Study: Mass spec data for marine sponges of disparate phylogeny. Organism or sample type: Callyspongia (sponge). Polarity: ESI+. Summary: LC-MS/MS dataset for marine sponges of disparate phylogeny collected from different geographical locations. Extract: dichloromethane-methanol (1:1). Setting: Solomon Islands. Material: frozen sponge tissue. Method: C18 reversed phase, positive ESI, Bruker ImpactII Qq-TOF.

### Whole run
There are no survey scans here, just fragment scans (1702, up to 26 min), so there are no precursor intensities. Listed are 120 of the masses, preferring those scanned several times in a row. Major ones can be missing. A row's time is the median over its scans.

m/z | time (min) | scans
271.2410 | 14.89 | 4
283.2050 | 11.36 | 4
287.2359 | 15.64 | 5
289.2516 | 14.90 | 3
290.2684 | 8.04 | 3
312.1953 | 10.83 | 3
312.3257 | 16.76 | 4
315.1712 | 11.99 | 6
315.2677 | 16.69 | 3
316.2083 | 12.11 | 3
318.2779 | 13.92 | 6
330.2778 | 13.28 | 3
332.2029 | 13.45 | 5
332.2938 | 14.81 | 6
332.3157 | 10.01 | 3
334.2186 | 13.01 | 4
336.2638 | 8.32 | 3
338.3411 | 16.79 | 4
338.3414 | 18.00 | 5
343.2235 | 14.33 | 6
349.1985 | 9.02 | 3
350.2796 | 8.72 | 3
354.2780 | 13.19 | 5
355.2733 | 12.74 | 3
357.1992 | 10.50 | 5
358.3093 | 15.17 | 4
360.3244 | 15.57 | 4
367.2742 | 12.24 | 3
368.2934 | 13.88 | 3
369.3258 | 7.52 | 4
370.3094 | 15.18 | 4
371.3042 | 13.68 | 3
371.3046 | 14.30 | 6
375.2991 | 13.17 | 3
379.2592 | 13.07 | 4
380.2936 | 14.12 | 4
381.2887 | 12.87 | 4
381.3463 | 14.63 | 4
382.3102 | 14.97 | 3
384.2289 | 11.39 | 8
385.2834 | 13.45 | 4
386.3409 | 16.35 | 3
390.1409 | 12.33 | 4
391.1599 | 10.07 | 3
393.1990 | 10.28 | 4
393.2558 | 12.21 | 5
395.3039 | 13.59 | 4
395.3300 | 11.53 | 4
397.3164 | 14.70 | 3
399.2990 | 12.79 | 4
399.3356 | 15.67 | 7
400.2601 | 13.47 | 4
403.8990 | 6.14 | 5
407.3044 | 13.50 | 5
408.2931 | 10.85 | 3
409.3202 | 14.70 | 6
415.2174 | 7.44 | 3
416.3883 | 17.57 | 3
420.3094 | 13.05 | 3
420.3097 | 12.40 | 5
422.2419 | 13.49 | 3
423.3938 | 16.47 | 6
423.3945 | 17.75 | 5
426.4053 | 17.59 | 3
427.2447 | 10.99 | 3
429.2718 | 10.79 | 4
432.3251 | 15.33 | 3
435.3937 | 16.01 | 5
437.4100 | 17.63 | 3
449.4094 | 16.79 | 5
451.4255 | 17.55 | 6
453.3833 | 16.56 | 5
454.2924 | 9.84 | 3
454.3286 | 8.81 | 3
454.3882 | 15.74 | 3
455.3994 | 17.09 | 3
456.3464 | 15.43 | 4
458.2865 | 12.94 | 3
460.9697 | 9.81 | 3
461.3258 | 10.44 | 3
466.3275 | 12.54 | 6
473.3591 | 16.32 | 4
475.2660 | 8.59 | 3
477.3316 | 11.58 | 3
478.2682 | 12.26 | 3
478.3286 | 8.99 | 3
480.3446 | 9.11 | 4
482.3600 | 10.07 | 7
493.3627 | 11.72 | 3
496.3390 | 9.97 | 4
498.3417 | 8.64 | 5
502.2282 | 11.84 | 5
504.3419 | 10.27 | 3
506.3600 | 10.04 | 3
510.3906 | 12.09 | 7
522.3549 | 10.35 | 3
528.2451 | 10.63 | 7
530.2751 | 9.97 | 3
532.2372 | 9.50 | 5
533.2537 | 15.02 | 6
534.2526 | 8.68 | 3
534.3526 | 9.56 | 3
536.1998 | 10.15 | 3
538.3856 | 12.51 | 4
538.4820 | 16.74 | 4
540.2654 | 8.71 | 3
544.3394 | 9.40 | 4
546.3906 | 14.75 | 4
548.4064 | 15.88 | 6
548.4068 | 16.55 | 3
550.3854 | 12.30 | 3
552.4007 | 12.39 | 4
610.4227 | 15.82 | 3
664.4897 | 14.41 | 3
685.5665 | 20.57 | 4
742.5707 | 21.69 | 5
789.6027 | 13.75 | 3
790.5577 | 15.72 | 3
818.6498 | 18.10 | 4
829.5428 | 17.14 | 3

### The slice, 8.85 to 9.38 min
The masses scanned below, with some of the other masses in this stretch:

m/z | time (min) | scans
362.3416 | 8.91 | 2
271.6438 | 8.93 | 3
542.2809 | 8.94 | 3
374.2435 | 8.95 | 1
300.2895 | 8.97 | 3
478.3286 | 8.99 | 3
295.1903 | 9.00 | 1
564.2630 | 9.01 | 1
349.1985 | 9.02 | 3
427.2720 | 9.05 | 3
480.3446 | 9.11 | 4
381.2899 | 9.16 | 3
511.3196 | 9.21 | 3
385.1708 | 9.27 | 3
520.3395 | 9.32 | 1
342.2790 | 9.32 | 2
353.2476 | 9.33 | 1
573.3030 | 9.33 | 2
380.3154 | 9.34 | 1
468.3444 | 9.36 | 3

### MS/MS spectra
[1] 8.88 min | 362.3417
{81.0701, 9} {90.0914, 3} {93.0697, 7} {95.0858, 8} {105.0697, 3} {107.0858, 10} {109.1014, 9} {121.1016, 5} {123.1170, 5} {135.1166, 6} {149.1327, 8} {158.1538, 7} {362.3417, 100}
C24H44NO+; most likely C24H43NO as [M+H]+. No structure assigned. Confidence 0.85. Class: Prenol lipids.
Peak assignments: 362.3417 C24H44NO+ (precursor); 158.1538 C9H20NO+; 149.1327 C11H17+; 135.1166 C10H15+; 123.1170 C9H15+; 121.1016 C9H13+; 109.1014 C8H13+; 107.0858 C8H11+; 105.0697 C8H9+; 95.0858 C7H11+; 93.0697 C7H9+; 90.0914 C4H12NO+; 81.0701 C6H9+

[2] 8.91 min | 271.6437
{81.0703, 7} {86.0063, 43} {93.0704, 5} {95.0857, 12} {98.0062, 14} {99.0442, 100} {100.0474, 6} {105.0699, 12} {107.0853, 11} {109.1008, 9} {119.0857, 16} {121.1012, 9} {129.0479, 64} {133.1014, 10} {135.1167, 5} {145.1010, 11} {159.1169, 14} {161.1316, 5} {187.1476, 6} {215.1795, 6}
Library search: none. No confident formula.

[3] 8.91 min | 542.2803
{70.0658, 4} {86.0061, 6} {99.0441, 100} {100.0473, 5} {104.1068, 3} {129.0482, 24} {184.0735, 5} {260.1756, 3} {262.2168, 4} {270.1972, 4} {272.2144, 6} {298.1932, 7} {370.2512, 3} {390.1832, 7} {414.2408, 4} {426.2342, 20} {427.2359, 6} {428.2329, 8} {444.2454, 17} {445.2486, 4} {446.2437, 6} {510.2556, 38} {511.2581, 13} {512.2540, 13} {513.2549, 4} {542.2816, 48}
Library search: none. No confident formula. Precursor loses CH4O to 510.2556. Small ions: 99.0441 C5H7O2+.

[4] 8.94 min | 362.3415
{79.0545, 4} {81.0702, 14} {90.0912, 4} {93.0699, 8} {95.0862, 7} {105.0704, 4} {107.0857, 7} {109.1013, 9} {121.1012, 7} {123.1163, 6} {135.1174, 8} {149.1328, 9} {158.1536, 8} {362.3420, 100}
C24H44NO+; most likely C24H43NO as [M+H]+. No structure assigned. Confidence 0.85. Class: Prenol lipids.
Peak assignments: 362.3420 C24H44NO+ (precursor); 158.1536 C9H20NO+; 149.1328 C11H17+; 135.1174 C10H15+; 123.1163 C9H15+; 121.1012 C9H13+; 109.1013 C8H13+; 107.0857 C8H11+; 105.0704 C8H9+; 95.0862 C7H11+; 93.0699 C7H9+; 90.0912 C4H12NO+; 81.0702 C6H9+; 79.0545 C6H7+

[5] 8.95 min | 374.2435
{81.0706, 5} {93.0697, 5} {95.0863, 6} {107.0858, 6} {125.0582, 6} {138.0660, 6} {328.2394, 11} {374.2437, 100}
Ion formula probably C21H32N3O3+. Confidence 0.69.
Peak assignments: 374.2437 C21H32N3O3+ (precursor); 328.2394 C20H30N3O+ loss of CH2O2; 138.0660 C6H8N3O+; 125.0582 C5H7N3O+•; 107.0858 C8H11+; 95.0863 C7H11+; 93.0697 C7H9+; 81.0706 C6H9+
Chance of each structure for C21H31N3O3 [M+H]+: CC(=O)C1CCC2C3CCC4CC(O)C(N=[N+]=[N-])CC4(C)C3C(=O)CC12C: 0.16; CC12CC(=O)C3C(CCC4CC(O)CCC43C)C1CCC2C(=O)CN=[N+]=[N-]: 0.10; CC(=O)OC1CCC2C3CCC4CC(=O)CC(N=[N+]=[N-])C4(C)C3CCC12C: 0.08; not listed: 0.66

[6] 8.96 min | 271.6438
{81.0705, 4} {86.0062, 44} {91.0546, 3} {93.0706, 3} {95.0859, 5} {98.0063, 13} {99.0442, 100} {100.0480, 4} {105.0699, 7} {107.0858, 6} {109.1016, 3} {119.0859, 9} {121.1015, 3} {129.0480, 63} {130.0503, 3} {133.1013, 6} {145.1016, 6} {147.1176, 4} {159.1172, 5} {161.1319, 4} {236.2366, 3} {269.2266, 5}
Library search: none. No confident formula.

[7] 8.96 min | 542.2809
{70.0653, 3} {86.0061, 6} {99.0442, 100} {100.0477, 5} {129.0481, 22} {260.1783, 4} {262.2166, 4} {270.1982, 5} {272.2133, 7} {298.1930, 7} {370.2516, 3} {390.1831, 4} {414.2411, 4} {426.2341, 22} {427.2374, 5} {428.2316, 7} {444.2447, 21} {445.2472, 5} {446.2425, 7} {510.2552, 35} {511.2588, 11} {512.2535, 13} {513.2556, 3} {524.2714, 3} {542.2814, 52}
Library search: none. No confident formula. Precursor loses CH4O to 510.2552. Small ions: 99.0442 C5H7O2+.

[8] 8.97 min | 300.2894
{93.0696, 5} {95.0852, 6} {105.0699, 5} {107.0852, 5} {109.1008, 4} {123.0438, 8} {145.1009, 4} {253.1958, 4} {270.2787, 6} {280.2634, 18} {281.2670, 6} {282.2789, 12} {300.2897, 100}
Ion formula C18H38NO2+; adduct and structure open. Confidence 1.00.
Peak assignments: 300.2897 C18H38NO2+ (precursor); 282.2789 C18H36NO+ loss of H2O; 270.2787 C17H36NO+ loss of CH2O; 109.1008 C8H13+; 107.0852 C8H11+; 105.0699 C8H9+; 95.0852 C7H11+; 93.0696 C7H9+

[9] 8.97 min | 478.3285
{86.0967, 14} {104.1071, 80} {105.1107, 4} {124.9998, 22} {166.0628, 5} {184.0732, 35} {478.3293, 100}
Likely the lipid LPC O-16:2 (C24H48NO6P, [M+H]+). Confidence 0.79.
Peak assignments: 478.3293 C24H49NO6P+ (precursor); 184.0732 C5H15NO4P+; 166.0628 C5H13NO3P+; 124.9998 C2H6O4P+; 104.1071 C5H14NO+; 86.0967 C5H12N+

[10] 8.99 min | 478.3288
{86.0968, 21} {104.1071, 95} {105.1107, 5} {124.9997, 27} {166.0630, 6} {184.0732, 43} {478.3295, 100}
Likely the lipid LPC O-16:2 (C24H48NO6P, [M+H]+). Confidence 0.78.
Peak assignments: 478.3295 C24H49NO6P+ (precursor); 184.0732 C5H15NO4P+; 166.0630 C5H13NO3P+; 124.9997 C2H6O4P+; 104.1071 C5H14NO+; 86.0968 C5H12N+

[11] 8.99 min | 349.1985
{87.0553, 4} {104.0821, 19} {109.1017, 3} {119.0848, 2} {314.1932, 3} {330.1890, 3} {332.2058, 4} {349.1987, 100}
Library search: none. No confident formula. Small ions: 119.0848 C9H11+, 109.1017 C8H13+, 104.0821 C3H10N3O+, 87.0553 C3H7N2O+.

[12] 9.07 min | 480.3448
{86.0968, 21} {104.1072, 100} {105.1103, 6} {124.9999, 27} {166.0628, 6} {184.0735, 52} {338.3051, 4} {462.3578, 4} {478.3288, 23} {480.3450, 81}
C24H51NO6P+; most likely C24H50NO6P as [M+H]+. No structure assigned. Confidence 0.94. Class: Glycerophospholipids.
Peak assignments: 480.3450 C24H51NO6P+ (precursor); 184.0735 C5H15NO4P+; 166.0628 C5H13NO3P+; 124.9999 C2H6O4P+; 104.1072 C5H14NO+; 86.0968 C5H12N+

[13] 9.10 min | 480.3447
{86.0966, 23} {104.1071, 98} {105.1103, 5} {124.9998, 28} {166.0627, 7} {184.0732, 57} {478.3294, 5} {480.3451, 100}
C24H51NO6P+; most likely C24H50NO6P as [M+H]+. No structure assigned. Confidence 0.96. Class: Glycerophospholipids.
Peak assignments: 480.3451 C24H51NO6P+ (precursor); 184.0732 C5H15NO4P+; 166.0627 C5H13NO3P+; 124.9998 C2H6O4P+; 104.1071 C5H14NO+; 86.0966 C5H12N+

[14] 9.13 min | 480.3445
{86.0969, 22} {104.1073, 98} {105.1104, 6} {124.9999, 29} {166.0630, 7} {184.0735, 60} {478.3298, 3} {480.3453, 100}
C24H51NO6P+; most likely C24H50NO6P as [M+H]+. No structure assigned. Confidence 0.96. Class: Glycerophospholipids.
Peak assignments: 480.3453 C24H51NO6P+ (precursor); 184.0735 C5H15NO4P+; 166.0630 C5H13NO3P+; 124.9999 C2H6O4P+; 104.1073 C5H14NO+; 86.0969 C5H12N+

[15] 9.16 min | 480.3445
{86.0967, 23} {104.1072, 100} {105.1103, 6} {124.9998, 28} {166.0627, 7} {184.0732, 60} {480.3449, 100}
Ion formula C24H51NO6P+; adduct and structure open. Confidence 1.00. Class: Glycerophospholipids.
Peak assignments: 480.3449 C24H51NO6P+ (precursor); 184.0732 C5H15NO4P+; 166.0627 C5H13NO3P+; 124.9998 C2H6O4P+; 104.1072 C5H14NO+; 86.0967 C5H12N+

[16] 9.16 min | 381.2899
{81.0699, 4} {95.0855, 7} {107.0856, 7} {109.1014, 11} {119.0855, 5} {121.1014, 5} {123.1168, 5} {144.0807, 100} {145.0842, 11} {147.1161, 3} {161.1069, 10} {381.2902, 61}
C25H37N2O+; most likely C25H36N2O as [M+H]+. No structure assigned. Confidence 0.73.
Peak assignments: 381.2902 C25H37N2O+ (precursor); 161.1069 C10H13N2+; 144.0807 C10H10N+; 123.1168 C9H15+; 121.1014 C9H13+; 119.0855 C9H11+; 109.1014 C8H13+; 107.0856 C8H11+; 95.0855 C7H11+; 81.0699 C6H9+
Chance of each structure for C25H36N2O [M+H]+: CC(C)=CCCC(C)=CCCC(C)CC(=O)NCCc1c[nH]c2ccccc12 (in silico): 0.16; not listed: 0.84

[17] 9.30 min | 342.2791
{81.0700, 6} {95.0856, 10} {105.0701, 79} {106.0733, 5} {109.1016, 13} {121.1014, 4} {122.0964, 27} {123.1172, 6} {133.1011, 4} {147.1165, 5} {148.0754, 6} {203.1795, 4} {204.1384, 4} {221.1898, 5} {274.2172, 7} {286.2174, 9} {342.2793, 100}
Ion formula probably C23H36NO+. Confidence 0.86.
Peak assignments: 342.2793 C23H36NO+ (precursor); 286.2174 C19H28NO+ loss of C4H8; 274.2172 C18H28NO+ loss of C5H8; 221.1898 C15H25O+; 204.1384 C13H18NO+; 203.1795 C15H23+; 148.0754 C9H10NO+; 147.1165 C11H15+; 133.1011 C10H13+; 123.1172 C9H15+; 122.0964 C8H12N+; 121.1014 C9H13+; 109.1016 C8H13+; 105.0701 C8H9+; 95.0856 C7H11+; 81.0700 C6H9+

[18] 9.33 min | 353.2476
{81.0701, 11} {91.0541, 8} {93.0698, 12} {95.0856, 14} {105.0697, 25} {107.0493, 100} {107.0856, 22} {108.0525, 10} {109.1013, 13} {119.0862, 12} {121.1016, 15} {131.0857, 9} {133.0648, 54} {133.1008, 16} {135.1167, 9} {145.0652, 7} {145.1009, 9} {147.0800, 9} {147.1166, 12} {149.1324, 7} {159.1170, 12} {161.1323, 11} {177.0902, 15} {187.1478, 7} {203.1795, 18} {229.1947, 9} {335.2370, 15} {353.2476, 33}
Ion formula probably C24H33O2+. Confidence 0.80.
Peak assignments: 353.2476 C24H33O2+ (precursor); 335.2370 C24H31O+ loss of H2O; 229.1947 C17H25+; 203.1795 C15H23+; 187.1478 C14H19+; 177.0902 C11H13O2+; 161.1323 C12H17+; 159.1170 C12H15+; 149.1324 C11H17+; 147.1166 C11H15+; 147.0800 C10H11O+; 145.1009 C11H13+; 145.0652 C10H9O+; 135.1167 C10H15+; 133.1008 C10H13+; 133.0648 C9H9O+; 131.0857 C10H11+; 121.1016 C9H13+; 119.0862 C9H11+; 109.1013 C8H13+; 107.0856 C8H11+; 107.0493 C7H7O+; 105.0697 C8H9+; 95.0856 C7H11+; 93.0698 C7H9+; 91.0541 C7H7+; 81.0701 C6H9+

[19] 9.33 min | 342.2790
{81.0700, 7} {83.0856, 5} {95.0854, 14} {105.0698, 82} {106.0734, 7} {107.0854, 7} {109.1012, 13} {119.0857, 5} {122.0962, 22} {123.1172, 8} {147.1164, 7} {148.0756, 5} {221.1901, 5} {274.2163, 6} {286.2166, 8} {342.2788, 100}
Ion formula probably C23H36NO+. Confidence 0.86.
Peak assignments: 342.2788 C23H36NO+ (precursor); 286.2166 C19H28NO+ loss of C4H8; 274.2163 C18H28NO+ loss of C5H8; 221.1901 C15H25O+; 148.0756 C9H10NO+; 147.1164 C11H15+; 123.1172 C9H15+; 122.0962 C8H12N+; 119.0857 C9H11+; 109.1012 C8H13+; 107.0854 C8H11+; 105.0698 C8H9+; 95.0854 C7H11+; 83.0856 C6H11+; 81.0700 C6H9+

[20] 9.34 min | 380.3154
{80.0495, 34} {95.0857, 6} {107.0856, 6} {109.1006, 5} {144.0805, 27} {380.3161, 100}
Ion formula probably C23H42NO3+. Confidence 0.90.
Peak assignments: 380.3161 C23H42NO3+ (precursor); 144.0805 C10H10N+; 109.1006 C8H13+; 107.0856 C8H11+; 95.0857 C7H11+; 80.0495 C5H6N+

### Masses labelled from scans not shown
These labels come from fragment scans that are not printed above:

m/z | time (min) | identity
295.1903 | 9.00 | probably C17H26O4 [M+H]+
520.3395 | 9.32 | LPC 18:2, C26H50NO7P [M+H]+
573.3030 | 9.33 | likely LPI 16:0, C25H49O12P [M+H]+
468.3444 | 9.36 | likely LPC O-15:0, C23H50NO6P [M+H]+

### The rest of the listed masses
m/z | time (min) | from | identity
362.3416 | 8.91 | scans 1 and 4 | probably C24H43NO [M+H]+
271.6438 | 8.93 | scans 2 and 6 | unknown
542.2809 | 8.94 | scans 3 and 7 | unknown
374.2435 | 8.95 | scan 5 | tentatively C21H32N3O3+
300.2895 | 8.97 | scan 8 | C18H38NO2+
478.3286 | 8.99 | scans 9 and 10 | likely LPC O-16:2, C24H48NO6P [M+H]+
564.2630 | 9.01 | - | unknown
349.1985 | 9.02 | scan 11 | unknown
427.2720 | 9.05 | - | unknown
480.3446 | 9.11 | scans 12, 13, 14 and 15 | probably C24H50NO6P [M+H]+
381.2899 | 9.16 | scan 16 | probably C25H36N2O [M+H]+
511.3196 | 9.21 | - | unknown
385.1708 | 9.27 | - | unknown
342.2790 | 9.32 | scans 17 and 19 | tentatively C23H36NO+
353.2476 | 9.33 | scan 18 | tentatively C24H33O2+
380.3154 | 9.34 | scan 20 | tentatively C23H42NO3+